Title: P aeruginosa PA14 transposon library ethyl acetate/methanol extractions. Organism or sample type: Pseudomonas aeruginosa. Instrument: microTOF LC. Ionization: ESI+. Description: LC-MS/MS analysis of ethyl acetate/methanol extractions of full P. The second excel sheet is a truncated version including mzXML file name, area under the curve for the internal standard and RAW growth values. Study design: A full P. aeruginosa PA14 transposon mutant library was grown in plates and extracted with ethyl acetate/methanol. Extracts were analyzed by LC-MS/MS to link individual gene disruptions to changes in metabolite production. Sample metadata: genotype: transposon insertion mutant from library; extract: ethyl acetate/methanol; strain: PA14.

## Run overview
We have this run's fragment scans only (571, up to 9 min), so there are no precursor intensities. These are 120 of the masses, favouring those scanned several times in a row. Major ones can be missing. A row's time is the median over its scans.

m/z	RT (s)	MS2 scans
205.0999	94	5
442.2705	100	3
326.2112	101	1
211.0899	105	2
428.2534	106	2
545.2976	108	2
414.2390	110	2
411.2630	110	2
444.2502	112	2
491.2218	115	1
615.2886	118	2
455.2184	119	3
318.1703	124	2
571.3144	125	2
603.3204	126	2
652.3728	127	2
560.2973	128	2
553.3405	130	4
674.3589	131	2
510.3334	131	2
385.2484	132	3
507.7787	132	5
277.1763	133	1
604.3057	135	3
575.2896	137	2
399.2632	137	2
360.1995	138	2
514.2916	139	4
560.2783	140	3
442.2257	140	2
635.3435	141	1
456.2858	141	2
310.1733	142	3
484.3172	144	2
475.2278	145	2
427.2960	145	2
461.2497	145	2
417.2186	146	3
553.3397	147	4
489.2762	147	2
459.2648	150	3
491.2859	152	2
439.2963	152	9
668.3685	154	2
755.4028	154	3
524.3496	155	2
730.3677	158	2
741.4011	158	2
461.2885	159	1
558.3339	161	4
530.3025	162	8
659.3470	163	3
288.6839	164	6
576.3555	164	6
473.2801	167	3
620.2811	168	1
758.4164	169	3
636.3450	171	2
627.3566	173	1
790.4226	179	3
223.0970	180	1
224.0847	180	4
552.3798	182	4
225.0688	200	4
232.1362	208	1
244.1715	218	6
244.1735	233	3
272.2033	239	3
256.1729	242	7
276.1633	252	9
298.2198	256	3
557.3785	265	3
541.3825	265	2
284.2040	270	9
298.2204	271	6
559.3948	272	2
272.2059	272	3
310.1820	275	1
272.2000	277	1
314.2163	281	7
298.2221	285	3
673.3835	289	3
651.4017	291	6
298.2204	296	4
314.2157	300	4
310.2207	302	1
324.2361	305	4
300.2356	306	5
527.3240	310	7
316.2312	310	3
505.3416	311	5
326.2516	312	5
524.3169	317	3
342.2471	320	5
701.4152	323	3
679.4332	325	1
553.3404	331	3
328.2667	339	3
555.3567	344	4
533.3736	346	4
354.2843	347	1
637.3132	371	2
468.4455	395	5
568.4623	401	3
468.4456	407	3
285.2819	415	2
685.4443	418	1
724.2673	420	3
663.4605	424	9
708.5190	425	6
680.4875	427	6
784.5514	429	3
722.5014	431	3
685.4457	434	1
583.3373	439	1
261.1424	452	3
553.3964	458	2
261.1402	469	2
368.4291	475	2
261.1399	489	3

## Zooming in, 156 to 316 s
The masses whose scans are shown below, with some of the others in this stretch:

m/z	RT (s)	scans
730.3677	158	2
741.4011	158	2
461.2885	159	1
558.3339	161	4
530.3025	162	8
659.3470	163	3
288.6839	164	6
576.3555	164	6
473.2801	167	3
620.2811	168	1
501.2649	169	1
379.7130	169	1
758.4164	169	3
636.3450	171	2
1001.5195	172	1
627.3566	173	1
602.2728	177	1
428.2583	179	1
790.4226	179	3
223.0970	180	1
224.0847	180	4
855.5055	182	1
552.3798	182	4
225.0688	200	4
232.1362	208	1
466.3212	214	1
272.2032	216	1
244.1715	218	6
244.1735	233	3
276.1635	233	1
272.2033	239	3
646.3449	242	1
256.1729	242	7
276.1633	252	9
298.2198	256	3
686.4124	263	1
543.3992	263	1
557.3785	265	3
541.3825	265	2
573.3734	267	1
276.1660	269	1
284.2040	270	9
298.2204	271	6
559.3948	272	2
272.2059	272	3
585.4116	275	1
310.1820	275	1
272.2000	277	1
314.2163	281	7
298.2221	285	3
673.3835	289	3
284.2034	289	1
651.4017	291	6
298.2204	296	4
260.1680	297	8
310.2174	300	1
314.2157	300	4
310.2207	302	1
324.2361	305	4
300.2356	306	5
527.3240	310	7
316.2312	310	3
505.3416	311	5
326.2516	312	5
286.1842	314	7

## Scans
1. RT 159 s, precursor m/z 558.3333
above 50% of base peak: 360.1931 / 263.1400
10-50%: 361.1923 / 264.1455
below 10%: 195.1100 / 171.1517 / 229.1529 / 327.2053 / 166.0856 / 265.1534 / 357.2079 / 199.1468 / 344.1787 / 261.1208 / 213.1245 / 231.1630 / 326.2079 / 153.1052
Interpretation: Likely CC(C)C(N)C(=O)NC(C(=O)N1CCCC1C(=O)N1CCCC1C(=O)NC(Cc1ccccc1)C(=O)O)C(C)C or a close isomer (C29H43N5O6, [M+H]+).
Fragment ions: 360.1931 = C19H26N3O4+; 229.1529 = C11H21N2O3+; 195.1100 = C5H15N4O4+

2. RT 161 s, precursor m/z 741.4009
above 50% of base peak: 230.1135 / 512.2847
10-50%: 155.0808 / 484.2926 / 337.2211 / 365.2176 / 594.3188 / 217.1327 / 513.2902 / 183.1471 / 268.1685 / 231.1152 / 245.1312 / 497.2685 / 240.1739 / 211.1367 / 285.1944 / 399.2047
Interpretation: Tentatively CCC(C)C(NC(=O)C1CCCN1C(=O)CNC(=O)C1CCCN1C(=O)C(N)Cc1ccccc1)C(=O)N1CCCC1C(=O)NC(CC(N)=O)C(=O)O or a related isomer (C36H52N8O9, [M+H]+).
Fragment ions: 240.1739 = C17H22N+; 217.1327 = C13H17N2O+; 155.0808 = C7H11N2O2+

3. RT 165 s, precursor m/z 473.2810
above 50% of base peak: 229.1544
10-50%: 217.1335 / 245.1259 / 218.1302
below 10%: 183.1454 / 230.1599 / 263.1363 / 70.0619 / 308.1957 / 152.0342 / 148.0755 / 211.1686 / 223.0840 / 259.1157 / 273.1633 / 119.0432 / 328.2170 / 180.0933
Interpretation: C25H37N4O5+; most likely C25H36N4O5 as [M+H]+. No structure assigned. A better scan would help confirm this.
Ranked candidates for C25H36N4O5 [M+H]+: CCC(C)C(NC(=O)C1CCCN1C(=O)C(Cc1ccccc1)NC(=O)C1CCCN1)C(=O)O (in silico), p=0.17; CC(C)CC(NC(=O)C1CCCN1C(=O)C(Cc1ccccc1)NC(=O)C1CCCN1)C(=O)O (in silico), p=0.03; none of these, p=0.80
Fragment ions: 308.1957 = C16H26N3O3+; 229.1544 = C11H21N2O3+; 217.1335 = C13H17N2O+; 211.1686 = C13H23O2+; 152.0342 = C7H6NO3+; 148.0755 = C9H10NO+; 119.0432 = C3H7N2O3+

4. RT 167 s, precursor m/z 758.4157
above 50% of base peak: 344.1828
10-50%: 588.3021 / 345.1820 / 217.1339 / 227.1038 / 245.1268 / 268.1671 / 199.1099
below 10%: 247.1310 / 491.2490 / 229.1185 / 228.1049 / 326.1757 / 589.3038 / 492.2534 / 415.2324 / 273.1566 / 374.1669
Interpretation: C37H56N7O10+; most likely C37H55N7O10 as [M+H]+. No structure assigned.
Ranked candidates for C37H55N7O10 [M+H]+: CC(NC(=O)C(N)C(C)C)C(=O)N1CCCC1C(=O)NC(Cc1ccccc1)C(=O)N1CCCC1C(=O)NC(CCC(=O)O)C(=O)NC(C(=O)O)C(C)C (in silico), p=0.22; none of these, p=0.78
Fragment ions: 217.1339 = C13H17N2O+

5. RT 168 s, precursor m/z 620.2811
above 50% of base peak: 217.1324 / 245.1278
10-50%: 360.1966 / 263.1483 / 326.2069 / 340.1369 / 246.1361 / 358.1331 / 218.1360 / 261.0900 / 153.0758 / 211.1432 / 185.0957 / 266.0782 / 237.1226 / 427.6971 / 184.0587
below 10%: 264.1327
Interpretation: Tentative composition C29H42N5O8S+. A better scan would help confirm this.
Ranked candidates for C29H41N5O8S [M+H]+: CSCCC(NC(=O)C(N)CCC(=O)O)C(=O)N1CCCC1C(=O)NC(Cc1ccccc1)C(=O)N1CCCC1C(=O)O (in silico), p=0.12; none of these, p=0.88
Fragment ions: 245.1278 = C14H17N2O2+; 237.1226 = C12H17N2O3+; 217.1324 = C13H17N2O+; 211.1432 = C11H19N2O2+; 185.0957 = C13H13O+

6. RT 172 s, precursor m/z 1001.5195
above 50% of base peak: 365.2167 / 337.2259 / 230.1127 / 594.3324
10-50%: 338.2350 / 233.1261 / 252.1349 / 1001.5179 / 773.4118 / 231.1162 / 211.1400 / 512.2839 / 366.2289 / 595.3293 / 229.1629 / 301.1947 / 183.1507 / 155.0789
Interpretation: C50H69N10O12+; most likely C50H68N10O12 as [M+H]+. No structure assigned. A better scan would help confirm this.
Ranked candidates for C50H68N10O12 [M+H]+: CCC(C)C(NC(=O)C1CCCN1C(=O)CNC(=O)C1CCCN1C(=O)C(Cc1ccccc1)NC(=O)C1CCCN1C(=O)C(N)Cc1ccc(O)cc1)C(=O)N1CCCC1C(=O)NC(CC(N)=O)C(=O)O, p=0.24; none of these, p=0.76
Fragment ions: 1001.5179 = precursor; 252.1349 = C12H18N3O3+; 183.1507 = C10H19N2O+

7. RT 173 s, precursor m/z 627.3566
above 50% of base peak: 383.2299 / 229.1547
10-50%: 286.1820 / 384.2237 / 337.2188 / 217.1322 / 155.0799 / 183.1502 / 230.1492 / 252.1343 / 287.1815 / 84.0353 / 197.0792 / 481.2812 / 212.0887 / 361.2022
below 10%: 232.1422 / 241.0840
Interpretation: C32H47N6O7+; most likely C32H46N6O7 as [M+H]+. No structure assigned. A better scan would help confirm this.
Ranked candidates for C32H46N6O7 [M+H]+: Isoleucine, L-prolyl-phenylalanyl-prolylglycyl-prolyl-, CCC(C)C(NC(=O)C1CCCN1C(=O)CNC(=O)C1CCCN1C(=O)C(Cc1ccccc1)NC(=O)C1CCCN1)C(=O)O, p=0.30; none of these, p=0.70
Fragment ions: 286.1820 = C18H24NO2+; 252.1343 = C12H18N3O3+; 230.1492 = C10H20N3O3+; 229.1547 = C11H21N2O3+; 217.1322 = C13H17N2O+; 212.0887 = C5H14N3O6+; 183.1502 = C10H19N2O+

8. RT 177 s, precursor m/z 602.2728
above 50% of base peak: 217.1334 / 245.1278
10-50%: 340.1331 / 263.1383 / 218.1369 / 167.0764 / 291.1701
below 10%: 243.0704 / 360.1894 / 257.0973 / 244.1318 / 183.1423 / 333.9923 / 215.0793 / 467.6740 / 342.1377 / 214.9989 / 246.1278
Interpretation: C29H40N5O7S+; most likely C29H39N5O7S as [M+H]+. No structure assigned. A better scan would help confirm this.
Ranked candidates for C29H39N5O7S [M+H]+: CSCCC(NC(=O)C1CCC(=O)N1)C(=O)N1CCCC1C(=O)NC(Cc1ccccc1)C(=O)N1CCCC1C(=O)O (in silico), p=0.16; none of these, p=0.84
Fragment ions: 263.1383 = C14H19N2O3+; 245.1278 = C14H17N2O2+; 217.1334 = C13H17N2O+

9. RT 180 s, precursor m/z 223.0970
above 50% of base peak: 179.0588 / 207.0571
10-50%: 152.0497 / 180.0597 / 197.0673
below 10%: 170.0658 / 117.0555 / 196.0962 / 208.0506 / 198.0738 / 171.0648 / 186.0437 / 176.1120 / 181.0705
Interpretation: Tentative composition C13H11N4+. A better scan would help confirm this.
Ranked candidates for C13H10N4 [M+H]+: 1,10-phenanthroline-2-carboximidamide, N=C(N)c1ccc2ccc3cccnc3c2n1, p=0.32; N=C(N)c1cccc2nc3ccccc3nc12 (in silico), p=0.03; N=C(N)c1ccc2nc3ccccc3nc2c1 (in silico), p=0.03; none of these, p=0.62
Fragment ions: 179.0588 = C12H7N2+ (loss of CH4N2); 171.0648 = C9H7N4+ (loss of C4H4); 152.0497 = C11H6N+ (loss of C2H5N3)

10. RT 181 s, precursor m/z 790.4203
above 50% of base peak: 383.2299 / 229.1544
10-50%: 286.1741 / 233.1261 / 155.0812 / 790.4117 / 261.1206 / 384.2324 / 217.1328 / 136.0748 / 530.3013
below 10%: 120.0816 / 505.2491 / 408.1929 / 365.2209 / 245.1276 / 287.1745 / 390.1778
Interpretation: Tentative composition C41H56N7O9+. A better scan would help confirm this.
Ranked candidates for C41H55N7O9 [M+H]+: CCC(C)C(NC(=O)C1CCCN1C(=O)CNC(=O)C1CCCN1C(=O)C(Cc1ccccc1)NC(=O)C1CCCN1C(=O)C(N)Cc1ccc(O)cc1)C(=O)O, p=0.38; none of these, p=0.62
Fragment ions: 790.4117 = precursor; 245.1276 = C14H17N2O2+; 229.1544 = C11H21N2O3+; 217.1328 = C13H17N2O+; 155.0812 = C7H11N2O2+; 136.0748 = C8H10NO+; 120.0816 = C8H10N+

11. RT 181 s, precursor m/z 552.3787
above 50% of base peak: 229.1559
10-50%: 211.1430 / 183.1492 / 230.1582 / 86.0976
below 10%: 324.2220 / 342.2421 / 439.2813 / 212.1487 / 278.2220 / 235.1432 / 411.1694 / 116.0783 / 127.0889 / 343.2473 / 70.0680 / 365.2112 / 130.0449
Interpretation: C28H50N5O6+; most likely C28H49N5O6 as [M+H]+. No structure assigned.
Ranked candidates for C28H49N5O6 [M+H]+: CC(C)CC(N)C(=O)N1CCCC1C(=O)NC(CC(C)C)C(=O)N1CCCC1C(=O)NC(CC(C)C)C(=O)O, p=0.15; CCC(C)C(N)C(=O)N1CCCC1C(=O)NC(C(=O)N1CCCC1C(=O)NC(C(=O)O)C(C)CC)C(C)CC (in silico), p=0.03; none of these, p=0.82
Fragment ions: 439.2813 = C23H39N2O6+; 365.2112 = C19H29N2O5+; 324.2220 = C12H30N5O5+; 278.2220 = C16H28N3O+; 235.1432 = C13H19N2O2+; 229.1559 = C11H21N2O3+; 211.1430 = C11H19N2O2+; 183.1492 = C10H19N2O+; 86.0976 = C5H12N+

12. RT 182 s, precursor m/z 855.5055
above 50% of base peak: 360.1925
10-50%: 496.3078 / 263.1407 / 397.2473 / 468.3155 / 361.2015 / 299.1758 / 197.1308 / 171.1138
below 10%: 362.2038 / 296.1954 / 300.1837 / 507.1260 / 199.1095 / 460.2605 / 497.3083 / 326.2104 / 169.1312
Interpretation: Tentative composition C43H67N8O10+. A better scan would help confirm this.
Ranked candidates for C43H66N8O10 [M+H]+: CC(C)C(NC(=O)C(NC(=O)C1CCCN1C(=O)C(N)C(C)O)C(C)C)C(=O)NC(C(=O)N1CCCC1C(=O)N1CCCC1C(=O)NC(Cc1ccccc1)C(=O)O)C(C)C, p=0.10; none of these, p=0.90
Fragment ions: 507.1260 = C18H19N8O10+; 171.1138 = C8H15N2O2+

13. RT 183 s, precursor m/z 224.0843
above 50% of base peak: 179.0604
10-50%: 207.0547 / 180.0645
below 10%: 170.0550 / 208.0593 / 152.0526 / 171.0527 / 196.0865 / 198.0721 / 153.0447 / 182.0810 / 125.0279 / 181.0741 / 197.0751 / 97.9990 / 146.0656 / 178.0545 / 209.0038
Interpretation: Likely phenazine-1-carboxamide, NC(=O)c1cccc2nc3ccccc3nc12 (C13H9N3O, [M+H]+). A better scan would help confirm this.
Ranked candidates for C13H9N3O [M+H]+: phenazine-1-carboxamide, NC(=O)c1cccc2nc3ccccc3nc12, p=0.80; none of these, p=0.20
Fragment ions: 207.0547 = C13H7N2O+ (loss of NH3); 179.0604 = C12H7N2+ (loss of CH3NO)

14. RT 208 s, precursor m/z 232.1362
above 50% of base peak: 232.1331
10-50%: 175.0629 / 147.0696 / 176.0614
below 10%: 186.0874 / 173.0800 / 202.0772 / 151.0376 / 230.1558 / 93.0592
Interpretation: C14H18NO2+; most likely C14H17NO2 as [M+H]+. No structure assigned.

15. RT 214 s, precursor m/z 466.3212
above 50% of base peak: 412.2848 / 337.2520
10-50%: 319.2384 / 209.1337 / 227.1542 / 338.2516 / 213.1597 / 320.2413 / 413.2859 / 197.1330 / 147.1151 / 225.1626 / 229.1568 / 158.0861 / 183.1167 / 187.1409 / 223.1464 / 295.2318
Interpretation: [M+H]+ of C26H43NO6; best candidate, uncertain: glycocholic acid, CC(CCC(=O)NCC(=O)O)C1CCC2C3C(O)CC4CC(O)CCC4(C)C3CC(O)C12C.
Ranked candidates for C26H43NO6 [M+H]+: glycocholic acid, CC(CCC(=O)NCC(=O)O)C1CCC2C3C(O)CC4CC(O)CCC4(C)C3CC(O)C12C, p=0.53; CC(CCC(=O)NCC(=O)O)C1CCC2C3(O)CCC4CC(O)CCC4(C)C3CC(O)C12C, p=0.06; none of these, p=0.41
Fragment ions: 412.2848 = C26H38NO3+ (loss of 3 H2O); 337.2520 = C24H33O+; 320.2413 = C16H34NO5+; 319.2384 = C24H31+; 225.1626 = C17H21+; 223.1464 = C17H19+; 209.1337 = C16H17+; 197.1330 = C15H17+; 183.1167 = C14H15+; 147.1151 = C11H15+

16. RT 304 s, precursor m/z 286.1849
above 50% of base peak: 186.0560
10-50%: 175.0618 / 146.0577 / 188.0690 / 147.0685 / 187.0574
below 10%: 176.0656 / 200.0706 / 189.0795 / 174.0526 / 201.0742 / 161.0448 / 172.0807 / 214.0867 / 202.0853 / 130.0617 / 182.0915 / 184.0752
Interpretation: Reads as calcium adduct ion (CaC15H29NNa+).

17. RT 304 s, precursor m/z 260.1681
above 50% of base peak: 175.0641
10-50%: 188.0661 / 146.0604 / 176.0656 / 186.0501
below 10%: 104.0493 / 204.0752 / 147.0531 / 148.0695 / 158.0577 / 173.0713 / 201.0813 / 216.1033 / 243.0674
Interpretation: Reads as calcium adduct ion (CaC15H26N+).

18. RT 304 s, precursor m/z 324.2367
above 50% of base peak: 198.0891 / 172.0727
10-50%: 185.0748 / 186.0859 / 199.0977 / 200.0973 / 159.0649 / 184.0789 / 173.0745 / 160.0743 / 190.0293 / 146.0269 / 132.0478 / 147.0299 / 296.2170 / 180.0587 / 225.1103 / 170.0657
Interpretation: Tentative composition C22H30NO+. A better scan would help confirm this. Much of the strong signal is not assigned to this ion.

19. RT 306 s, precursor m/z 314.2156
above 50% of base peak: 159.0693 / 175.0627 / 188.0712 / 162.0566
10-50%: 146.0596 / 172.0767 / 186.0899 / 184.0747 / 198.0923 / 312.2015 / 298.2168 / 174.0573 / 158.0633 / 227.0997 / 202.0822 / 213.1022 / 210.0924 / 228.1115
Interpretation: Tentative composition C20H28NO2+.
Ranked candidates for C20H27NO2 [M+H]+: 1-hydroxy-2-[(Z)-undec-4-enyl]quinolin-4-one, CCCCCCC=CCCCc1cc(=O)c2ccccc2n1O, p=0.07; 1-methoxy-3-methyl-2-[(E)-non-2-enyl]quinolin-4-one, CCCCCCC=CCc1c(C)c(=O)c2ccccc2n1OC, p=0.05; none of these, p=0.88
Fragment ions: 198.0923 = C13H12NO+; 188.0712 = C11H10NO2+; 186.0899 = C12H12NO+; 184.0747 = C12H10NO+; 172.0767 = C11H10NO+; 162.0566 = C9H8NO2+; 146.0596 = C9H8NO+

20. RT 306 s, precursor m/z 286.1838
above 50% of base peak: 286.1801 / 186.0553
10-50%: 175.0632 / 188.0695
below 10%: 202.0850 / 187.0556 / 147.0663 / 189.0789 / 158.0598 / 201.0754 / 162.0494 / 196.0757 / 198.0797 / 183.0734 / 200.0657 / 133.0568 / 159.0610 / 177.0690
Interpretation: Reads as calcium adduct ion (CaC15H29NNa+).

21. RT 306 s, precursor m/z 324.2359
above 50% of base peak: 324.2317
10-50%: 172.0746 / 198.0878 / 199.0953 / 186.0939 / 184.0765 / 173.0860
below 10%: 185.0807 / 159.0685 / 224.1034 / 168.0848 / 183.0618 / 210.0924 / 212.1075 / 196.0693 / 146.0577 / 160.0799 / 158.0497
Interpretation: Tentative composition C22H30NO+. A better scan would help confirm this.

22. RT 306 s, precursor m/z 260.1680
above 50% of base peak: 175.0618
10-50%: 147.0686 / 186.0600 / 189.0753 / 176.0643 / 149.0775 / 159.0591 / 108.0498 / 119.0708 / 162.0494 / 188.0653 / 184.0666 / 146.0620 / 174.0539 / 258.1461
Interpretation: Tentative composition C16H22NO2+. A better scan would help confirm this.

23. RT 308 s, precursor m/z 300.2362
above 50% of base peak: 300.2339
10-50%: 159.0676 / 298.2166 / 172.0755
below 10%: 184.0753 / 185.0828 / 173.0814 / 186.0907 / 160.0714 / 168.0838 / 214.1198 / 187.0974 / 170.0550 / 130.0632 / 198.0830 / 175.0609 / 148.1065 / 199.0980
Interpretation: Likely 2-Undecyl-4(1H)-quinolinone, CCCCCCCCCCCc1cc(=O)c2ccccc2[nH]1 or a close isomer (C20H29NO, [M+H]+).
Fragment ions: 300.2339 = precursor; 186.0907 = C12H12NO+; 172.0755 = C11H10NO+

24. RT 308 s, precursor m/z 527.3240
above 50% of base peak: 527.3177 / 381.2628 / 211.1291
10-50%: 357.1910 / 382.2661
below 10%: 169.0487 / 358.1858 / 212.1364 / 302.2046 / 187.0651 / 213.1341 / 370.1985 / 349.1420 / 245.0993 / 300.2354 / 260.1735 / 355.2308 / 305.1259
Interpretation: Likely Rha-C10-C10, CCCCCCCC(CC(=O)O)OC(=O)CC(CCCCCCC)OC1OC(C)C(O)C(O)C1O or a close isomer (C26H48O9, [M+Na]+).
Fragment ions: 305.1259 = C13H21O8+; 211.1291 = C10H20NaO3+

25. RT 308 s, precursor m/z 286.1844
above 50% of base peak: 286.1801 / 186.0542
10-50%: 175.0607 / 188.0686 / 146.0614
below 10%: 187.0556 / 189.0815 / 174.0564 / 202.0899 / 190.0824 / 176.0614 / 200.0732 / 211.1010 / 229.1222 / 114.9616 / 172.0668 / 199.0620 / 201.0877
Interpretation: Reads as calcium adduct ion (CaC17H28N+).

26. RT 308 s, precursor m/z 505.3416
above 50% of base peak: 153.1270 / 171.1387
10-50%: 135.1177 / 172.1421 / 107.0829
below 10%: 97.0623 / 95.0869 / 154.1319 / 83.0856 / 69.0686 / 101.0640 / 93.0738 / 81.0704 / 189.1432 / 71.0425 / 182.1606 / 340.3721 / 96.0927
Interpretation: Elutes with scan 24, and together they fit one molecule, C26H48O9, as [M+Na]+ there and [M+H]+ here. Likely Rha-C10-C10, CCCCCCCC(CC(=O)O)OC(=O)CC(CCCCCCC)OC1OC(C)C(O)C(O)C1O or a close isomer (C26H48O9, [M+H]+).
Fragment ions: 171.1387 = C10H19O2+; 153.1270 = C10H17O+; 135.1177 = C10H15+; 95.0869 = C7H11+; 83.0856 = C6H11+; 69.0686 = C5H9+

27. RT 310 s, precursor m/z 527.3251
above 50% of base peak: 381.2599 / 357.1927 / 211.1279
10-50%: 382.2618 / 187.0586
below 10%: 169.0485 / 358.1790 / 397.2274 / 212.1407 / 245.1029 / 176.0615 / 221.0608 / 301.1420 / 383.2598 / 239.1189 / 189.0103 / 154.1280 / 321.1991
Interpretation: Likely Rha-C10-C10, CCCCCCCC(CC(=O)O)OC(=O)CC(CCCCCCC)OC1OC(C)C(O)C(O)C1O or a close isomer (C26H48O9, [M+Na]+).
Fragment ions: 381.2599 = C20H38NaO5+; 357.1927 = C18H29O7+; 245.1029 = C11H17O6+; 211.1279 = C10H20NaO3+

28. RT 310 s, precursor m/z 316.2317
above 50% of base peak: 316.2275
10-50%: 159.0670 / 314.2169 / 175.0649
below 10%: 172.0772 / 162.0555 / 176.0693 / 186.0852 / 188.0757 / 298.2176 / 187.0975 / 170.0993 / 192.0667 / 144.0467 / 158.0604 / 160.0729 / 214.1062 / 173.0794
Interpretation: Tentative composition C20H30NO2+.
Fragment ions: 316.2275 = precursor; 298.2176 = C20H28NO+ (loss of H2O); 172.0772 = C11H10NO+; 162.0555 = C9H8NO2+; 158.0604 = C10H8NO+

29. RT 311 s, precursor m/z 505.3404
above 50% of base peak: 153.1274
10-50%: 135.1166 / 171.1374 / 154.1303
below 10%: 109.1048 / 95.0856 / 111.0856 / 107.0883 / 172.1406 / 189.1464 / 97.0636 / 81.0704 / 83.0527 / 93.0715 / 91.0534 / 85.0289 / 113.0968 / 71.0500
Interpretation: Appears at about the same time as scan 24, and together they fit one molecule, C26H48O9, as [M+Na]+ there and [M+H]+ here. Likely Rha-C10-C10, CCCCCCCC(CC(=O)O)OC(=O)CC(CCCCCCC)OC1OC(C)C(O)C(O)C1O or a close isomer (C26H48O9, [M+H]+). Class: Fatty Acyls.
Fragment ions: 189.1464 = C10H21O3+; 171.1374 = C10H19O2+; 153.1274 = C10H17O+; 135.1166 = C10H15+; 95.0856 = C7H11+

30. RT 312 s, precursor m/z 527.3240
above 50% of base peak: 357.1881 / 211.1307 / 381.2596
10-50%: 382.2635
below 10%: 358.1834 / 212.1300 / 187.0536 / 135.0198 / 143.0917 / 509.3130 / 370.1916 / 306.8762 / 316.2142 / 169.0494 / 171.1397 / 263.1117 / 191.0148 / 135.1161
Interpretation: Likely Rha-C10-C10, CCCCCCCC(CC(=O)O)OC(=O)CC(CCCCCCC)OC1OC(C)C(O)C(O)C1O or a close isomer (C26H48O9, [M+Na]+).
Fragment ions: 509.3130 = C26H46NaO8+ (loss of H2O); 381.2596 = C20H38NaO5+; 171.1397 = C10H19O2+; 169.0494 = C8H9O4+

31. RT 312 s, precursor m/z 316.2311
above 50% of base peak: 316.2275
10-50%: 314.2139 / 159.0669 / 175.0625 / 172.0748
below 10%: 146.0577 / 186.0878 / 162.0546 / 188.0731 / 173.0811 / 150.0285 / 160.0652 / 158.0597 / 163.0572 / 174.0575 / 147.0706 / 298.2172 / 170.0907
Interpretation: Tentative composition C20H30NO2+.

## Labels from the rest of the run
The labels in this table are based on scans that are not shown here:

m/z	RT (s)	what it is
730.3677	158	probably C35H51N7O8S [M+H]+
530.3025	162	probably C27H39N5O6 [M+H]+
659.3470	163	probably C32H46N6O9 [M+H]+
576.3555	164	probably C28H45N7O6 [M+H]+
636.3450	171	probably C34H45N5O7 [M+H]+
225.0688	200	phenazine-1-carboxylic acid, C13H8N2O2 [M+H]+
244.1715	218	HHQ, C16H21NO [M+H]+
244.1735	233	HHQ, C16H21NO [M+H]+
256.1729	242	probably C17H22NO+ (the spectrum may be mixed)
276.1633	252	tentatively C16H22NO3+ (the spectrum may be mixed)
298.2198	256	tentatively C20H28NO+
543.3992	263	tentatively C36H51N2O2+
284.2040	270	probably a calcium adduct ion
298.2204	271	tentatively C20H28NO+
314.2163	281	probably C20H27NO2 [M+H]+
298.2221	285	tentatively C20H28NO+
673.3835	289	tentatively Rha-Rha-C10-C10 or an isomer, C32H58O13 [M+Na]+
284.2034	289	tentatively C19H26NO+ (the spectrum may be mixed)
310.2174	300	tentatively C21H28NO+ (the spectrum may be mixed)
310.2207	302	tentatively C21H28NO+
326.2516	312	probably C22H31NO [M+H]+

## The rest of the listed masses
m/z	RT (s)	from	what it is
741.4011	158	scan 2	tentatively CCC(C)C(NC(=O)C1CCCN1C(=O)CNC(=O)C1CCCN1C(=O)C(N)Cc1ccccc1)C(=O)N1CCCC1C(=O)NC(CC(N)=O)C(=O)O or an isomer, C36H52N8O9 [M+H]+
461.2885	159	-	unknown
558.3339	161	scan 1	likely CC(C)C(N)C(=O)NC(C(=O)N1CCCC1C(=O)N1CCCC1C(=O)NC(Cc1ccccc1)C(=O)O)C(C)C or an isomer, C29H43N5O6 [M+H]+
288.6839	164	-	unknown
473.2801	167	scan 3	probably C25H36N4O5 [M+H]+
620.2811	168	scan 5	tentatively C29H42N5O8S+
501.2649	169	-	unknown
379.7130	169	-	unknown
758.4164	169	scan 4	probably C37H55N7O10 [M+H]+
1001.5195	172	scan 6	probably C50H68N10O12 [M+H]+
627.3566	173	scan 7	probably C32H46N6O7 [M+H]+
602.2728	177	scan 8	probably C29H39N5O7S [M+H]+
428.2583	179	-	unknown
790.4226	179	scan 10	tentatively C41H56N7O9+
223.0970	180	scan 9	tentatively C13H11N4+
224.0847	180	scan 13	likely phenazine-1-carboxamide, C13H9N3O [M+H]+
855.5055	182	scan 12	tentatively C43H67N8O10+
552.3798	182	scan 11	probably C28H49N5O6 [M+H]+
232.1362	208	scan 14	probably C14H17NO2 [M+H]+
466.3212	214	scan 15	tentatively glycocholic acid, C26H43NO6 [M+H]+
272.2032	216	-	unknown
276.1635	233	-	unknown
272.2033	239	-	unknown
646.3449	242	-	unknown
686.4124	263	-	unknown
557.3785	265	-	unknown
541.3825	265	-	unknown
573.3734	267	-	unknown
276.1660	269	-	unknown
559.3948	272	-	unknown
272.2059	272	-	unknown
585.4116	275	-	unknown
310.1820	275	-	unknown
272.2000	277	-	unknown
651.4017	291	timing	probably [M+H]+ of the molecule that gives 673.3835 (tentatively Rha-Rha-C10-C10 or an isomer)
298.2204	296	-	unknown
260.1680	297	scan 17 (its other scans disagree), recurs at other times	probably a calcium adduct ion (perhaps background, or a peak's tail)
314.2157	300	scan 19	tentatively C20H28NO2+
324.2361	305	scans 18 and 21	tentatively C22H30NO+ (the spectrum may be mixed)
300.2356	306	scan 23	likely 2-Undecyl-4(1H)-quinolinone or an isomer, C20H29NO [M+H]+
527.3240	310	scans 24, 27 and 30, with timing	probably [M+Na]+ of the molecule that gives 505.3416 (likely Rha-C10-C10 or an isomer)
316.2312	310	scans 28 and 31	tentatively C20H30NO2+
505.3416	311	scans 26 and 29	likely Rha-C10-C10 or an isomer, C26H48O9 [M+H]+
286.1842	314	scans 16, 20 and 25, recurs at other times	probably a calcium adduct ion (perhaps background, or a peak's tail)

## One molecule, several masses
- At 289 s, 2 masses probably come from one molecule, tentatively Rha-Rha-C10-C10 or an isomer (C32H58O13): 673.3835 [M+Na]+ and 651.4017 [M+H]+.
- At 311 s, 2 masses probably come from one molecule, likely Rha-C10-C10 or an isomer (C26H48O9): 505.3416 [M+H]+ and 527.3240 [M+Na]+.